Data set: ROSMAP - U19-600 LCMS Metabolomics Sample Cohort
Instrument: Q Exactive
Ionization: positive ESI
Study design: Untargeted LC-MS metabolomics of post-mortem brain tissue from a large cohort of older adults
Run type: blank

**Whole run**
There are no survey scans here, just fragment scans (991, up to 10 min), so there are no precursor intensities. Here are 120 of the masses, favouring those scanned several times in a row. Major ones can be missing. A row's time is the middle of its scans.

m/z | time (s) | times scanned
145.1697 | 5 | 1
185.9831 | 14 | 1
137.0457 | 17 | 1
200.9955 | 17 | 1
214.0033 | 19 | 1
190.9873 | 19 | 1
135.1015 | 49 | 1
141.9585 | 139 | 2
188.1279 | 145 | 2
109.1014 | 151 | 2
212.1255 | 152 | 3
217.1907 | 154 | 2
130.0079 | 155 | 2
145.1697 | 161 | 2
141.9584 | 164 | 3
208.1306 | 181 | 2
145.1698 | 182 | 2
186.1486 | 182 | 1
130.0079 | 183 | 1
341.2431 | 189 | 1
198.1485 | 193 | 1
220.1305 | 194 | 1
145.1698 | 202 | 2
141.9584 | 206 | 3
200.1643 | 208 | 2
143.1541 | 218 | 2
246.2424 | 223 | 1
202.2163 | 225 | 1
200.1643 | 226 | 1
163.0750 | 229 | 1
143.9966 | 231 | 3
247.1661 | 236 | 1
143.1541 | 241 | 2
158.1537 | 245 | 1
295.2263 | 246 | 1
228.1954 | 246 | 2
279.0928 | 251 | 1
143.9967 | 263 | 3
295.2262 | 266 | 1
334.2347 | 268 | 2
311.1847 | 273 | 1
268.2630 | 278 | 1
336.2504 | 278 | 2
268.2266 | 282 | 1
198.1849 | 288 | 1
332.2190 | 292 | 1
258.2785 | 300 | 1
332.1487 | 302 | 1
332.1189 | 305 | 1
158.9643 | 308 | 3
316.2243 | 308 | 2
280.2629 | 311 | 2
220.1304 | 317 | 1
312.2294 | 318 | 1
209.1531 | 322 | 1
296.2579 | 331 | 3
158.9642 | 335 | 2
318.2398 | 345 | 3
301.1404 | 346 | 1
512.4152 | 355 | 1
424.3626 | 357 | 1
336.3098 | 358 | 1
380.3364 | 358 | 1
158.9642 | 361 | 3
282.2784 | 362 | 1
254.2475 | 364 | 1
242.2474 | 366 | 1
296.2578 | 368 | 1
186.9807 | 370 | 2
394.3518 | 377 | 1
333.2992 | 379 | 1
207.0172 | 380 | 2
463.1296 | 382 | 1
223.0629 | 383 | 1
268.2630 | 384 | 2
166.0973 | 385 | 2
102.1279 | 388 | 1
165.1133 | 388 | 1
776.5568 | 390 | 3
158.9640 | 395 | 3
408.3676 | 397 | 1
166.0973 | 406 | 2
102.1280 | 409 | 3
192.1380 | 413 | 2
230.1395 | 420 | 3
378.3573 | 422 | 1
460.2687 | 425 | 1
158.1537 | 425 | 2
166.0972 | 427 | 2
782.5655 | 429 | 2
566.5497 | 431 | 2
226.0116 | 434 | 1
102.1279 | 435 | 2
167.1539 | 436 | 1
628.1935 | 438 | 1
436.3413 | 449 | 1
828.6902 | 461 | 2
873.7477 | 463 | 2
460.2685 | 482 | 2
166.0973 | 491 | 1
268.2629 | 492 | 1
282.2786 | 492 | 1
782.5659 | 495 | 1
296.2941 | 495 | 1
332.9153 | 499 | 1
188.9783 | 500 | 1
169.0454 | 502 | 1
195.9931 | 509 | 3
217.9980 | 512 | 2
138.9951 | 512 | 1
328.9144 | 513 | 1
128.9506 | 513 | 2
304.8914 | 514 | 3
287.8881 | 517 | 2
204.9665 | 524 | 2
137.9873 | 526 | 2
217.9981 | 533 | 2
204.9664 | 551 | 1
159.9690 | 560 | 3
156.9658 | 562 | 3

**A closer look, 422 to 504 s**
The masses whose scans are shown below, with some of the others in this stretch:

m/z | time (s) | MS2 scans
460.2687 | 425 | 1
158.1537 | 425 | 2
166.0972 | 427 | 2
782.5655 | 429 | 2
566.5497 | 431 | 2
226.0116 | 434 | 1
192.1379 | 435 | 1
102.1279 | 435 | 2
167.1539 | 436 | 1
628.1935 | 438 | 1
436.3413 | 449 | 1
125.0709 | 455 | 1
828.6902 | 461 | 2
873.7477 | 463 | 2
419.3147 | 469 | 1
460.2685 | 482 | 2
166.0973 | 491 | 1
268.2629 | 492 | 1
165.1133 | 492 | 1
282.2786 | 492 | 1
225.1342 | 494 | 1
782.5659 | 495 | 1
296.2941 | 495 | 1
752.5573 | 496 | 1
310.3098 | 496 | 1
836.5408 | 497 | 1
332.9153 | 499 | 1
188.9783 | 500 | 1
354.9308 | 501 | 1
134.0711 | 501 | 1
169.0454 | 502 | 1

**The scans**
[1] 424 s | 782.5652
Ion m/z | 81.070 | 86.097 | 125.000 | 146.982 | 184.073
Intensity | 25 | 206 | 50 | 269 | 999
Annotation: Ion formula C42H82NNaO8P+; adduct and structure open. Confidence 0.95. Likely class: Glycerophospholipids.
Peaks: m/z 86.097 C5H12N+; m/z 146.982 C2H5NaO4P+

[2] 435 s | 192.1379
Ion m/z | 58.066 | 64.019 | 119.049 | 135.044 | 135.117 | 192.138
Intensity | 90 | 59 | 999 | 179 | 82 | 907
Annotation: Ion formula C12H18NO+; adduct and structure open. Confidence 1.00.
Peaks: m/z 58.066 C3H8N+; m/z 64.019 C4H2N+; m/z 119.049 C8H7O+; m/z 135.117 C10H15+; m/z 192.138 C12H18NO+ (precursor)

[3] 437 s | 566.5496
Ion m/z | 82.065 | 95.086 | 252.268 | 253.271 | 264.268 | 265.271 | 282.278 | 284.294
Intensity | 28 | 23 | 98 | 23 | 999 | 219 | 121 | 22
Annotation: Level 3: Cer 18:1;O2/18:0 | C36H71NO3 | [M+H]+.
Peaks: m/z 252.268 C17H34N+; m/z 264.268 C18H34N+; m/z 282.278 C18H36NO+

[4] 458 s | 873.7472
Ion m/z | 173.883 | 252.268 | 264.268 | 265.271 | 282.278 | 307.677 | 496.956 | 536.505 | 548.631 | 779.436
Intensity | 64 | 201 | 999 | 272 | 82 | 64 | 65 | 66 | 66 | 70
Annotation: A weak lead: HexCer 44:1;O3, C50H97NO9, [M+NH4]+. Confidence 0.56.
Peaks: m/z 252.268 C17H34N+; m/z 264.268 C18H34N+; m/z 282.278 C18H36NO+; m/z 536.505 C34H66NO3+

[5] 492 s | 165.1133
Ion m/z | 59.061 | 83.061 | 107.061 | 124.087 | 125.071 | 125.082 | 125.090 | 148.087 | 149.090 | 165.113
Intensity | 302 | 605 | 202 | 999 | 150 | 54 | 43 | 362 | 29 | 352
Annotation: Ion formula C8H13N4+; adduct and structure open. Confidence 1.00.
Peaks: m/z 59.061 C2H7N2+; m/z 83.061 C4H7N2+; m/z 107.061 C6H7N2+; m/z 124.087 C6H10N3+; m/z 125.082 C5H9N4+; m/z 148.087 C8H10N3+; m/z 165.113 C8H13N4+ (precursor)

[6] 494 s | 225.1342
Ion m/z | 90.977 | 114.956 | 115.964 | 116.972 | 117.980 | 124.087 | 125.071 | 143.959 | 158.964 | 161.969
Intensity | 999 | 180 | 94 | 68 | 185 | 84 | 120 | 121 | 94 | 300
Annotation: Best ion formula, uncertain: C10H17N4O2+. This ion alone may not settle the call. Some main peaks are unassigned, so the spectrum may be mixed.

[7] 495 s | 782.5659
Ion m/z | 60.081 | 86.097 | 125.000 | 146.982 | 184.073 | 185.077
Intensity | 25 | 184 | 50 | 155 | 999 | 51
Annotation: Ion formula C42H82NNaO8P+; adduct and structure open. Confidence 0.95. Likely class: Glycerophospholipids.
Peaks: m/z 86.097 C5H12N+; m/z 146.982 C2H5NaO4P+

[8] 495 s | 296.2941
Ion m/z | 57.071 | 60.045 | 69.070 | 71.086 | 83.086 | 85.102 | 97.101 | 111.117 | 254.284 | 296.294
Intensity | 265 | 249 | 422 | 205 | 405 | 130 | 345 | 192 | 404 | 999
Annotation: Ion formula C19H38NO+; adduct and structure open. Confidence 1.00.
Peaks: m/z 57.071 C4H9+; m/z 60.045 C2H6NO+; m/z 69.070 C5H9+; m/z 71.086 C5H11+; m/z 83.086 C6H11+; m/z 85.102 C6H13+; m/z 97.101 C7H13+; m/z 111.117 C8H15+; m/z 254.284 C17H36N+; m/z 296.294 C19H38NO+ (precursor)

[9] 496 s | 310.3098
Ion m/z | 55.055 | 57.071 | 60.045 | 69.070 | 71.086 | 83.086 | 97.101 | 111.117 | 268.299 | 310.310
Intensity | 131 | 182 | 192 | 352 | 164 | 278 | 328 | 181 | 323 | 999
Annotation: Ion formula C20H40NO+; adduct and structure open. Confidence 1.00.
Peaks: m/z 55.055 C4H7+; m/z 57.071 C4H9+; m/z 60.045 C2H6NO+; m/z 69.070 C5H9+; m/z 71.086 C5H11+; m/z 83.086 C6H11+; m/z 97.101 C7H13+; m/z 111.117 C8H15+; m/z 268.299 C18H38N+; m/z 310.310 C20H40NO+ (precursor)

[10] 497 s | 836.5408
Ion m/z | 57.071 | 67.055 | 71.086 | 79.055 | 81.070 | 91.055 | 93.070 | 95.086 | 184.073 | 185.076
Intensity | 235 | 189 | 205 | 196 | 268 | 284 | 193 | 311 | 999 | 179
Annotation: Best ion formula, uncertain: C46H79NO10P+. Confidence 0.69. Likely class: Glycerophospholipids.
Peaks: m/z 57.071 C4H9+; m/z 67.055 C5H7+; m/z 71.086 C5H11+; m/z 79.055 C6H7+; m/z 81.070 C6H9+; m/z 91.055 C7H7+; m/z 93.070 C7H9+; m/z 95.086 C7H11+; m/z 184.073 C5H15NO4P+

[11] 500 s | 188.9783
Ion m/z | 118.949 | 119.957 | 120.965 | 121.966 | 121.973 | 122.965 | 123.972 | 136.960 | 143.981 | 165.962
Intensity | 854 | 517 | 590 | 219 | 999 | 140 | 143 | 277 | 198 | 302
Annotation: Reads as inorganic or metal-containing ion. Confidence 0.80.

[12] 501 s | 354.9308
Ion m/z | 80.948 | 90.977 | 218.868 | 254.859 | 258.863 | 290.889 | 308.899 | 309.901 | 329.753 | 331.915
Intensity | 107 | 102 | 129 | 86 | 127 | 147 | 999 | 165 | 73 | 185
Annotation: Reads as inorganic or metal-containing ion. Confidence 0.80.

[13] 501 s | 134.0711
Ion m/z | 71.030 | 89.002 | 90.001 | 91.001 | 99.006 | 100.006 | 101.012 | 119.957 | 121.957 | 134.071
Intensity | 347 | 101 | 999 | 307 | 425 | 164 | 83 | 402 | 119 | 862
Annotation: Best ion formula, uncertain: C7H8N3+. This spectrum alone may not be enough to confirm it. Some main peaks are unassigned, so the spectrum may be mixed.

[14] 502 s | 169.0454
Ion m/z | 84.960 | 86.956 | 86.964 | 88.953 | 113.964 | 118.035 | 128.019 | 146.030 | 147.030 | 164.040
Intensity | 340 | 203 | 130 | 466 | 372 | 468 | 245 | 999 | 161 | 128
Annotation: Formula: undetermined. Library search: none.

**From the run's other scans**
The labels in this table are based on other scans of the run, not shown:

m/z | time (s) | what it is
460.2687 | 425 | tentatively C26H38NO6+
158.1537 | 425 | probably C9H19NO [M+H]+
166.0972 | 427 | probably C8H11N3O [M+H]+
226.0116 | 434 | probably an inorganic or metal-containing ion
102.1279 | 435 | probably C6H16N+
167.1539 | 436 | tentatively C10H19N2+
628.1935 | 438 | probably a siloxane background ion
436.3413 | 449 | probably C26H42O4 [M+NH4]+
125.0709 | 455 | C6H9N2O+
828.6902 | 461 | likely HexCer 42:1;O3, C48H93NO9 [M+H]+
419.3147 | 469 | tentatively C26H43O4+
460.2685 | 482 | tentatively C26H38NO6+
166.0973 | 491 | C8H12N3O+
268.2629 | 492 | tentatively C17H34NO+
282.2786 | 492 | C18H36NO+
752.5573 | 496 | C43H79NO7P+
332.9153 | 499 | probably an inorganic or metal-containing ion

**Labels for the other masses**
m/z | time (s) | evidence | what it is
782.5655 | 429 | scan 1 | C42H82NNaO8P+
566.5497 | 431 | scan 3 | Cer 18:1;O2/18:0, C36H71NO3 [M+H]+
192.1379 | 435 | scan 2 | C12H18NO+
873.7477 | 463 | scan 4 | tentatively HexCer 44:1;O3, C50H97NO9 [M+NH4]+
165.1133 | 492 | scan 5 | C8H13N4+
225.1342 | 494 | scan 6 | tentatively C10H17N4O2+ (the spectrum may be mixed)
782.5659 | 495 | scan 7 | C42H82NNaO8P+
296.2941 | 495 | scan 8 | C19H38NO+
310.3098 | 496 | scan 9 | C20H40NO+
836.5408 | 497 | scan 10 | tentatively C46H79NO10P+
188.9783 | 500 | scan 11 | probably an inorganic or metal-containing ion
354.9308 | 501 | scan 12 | probably an inorganic or metal-containing ion
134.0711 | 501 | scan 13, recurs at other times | tentatively C7H8N3+ (the spectrum may be mixed) (perhaps background, or a peak's tail)
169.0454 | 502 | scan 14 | unknown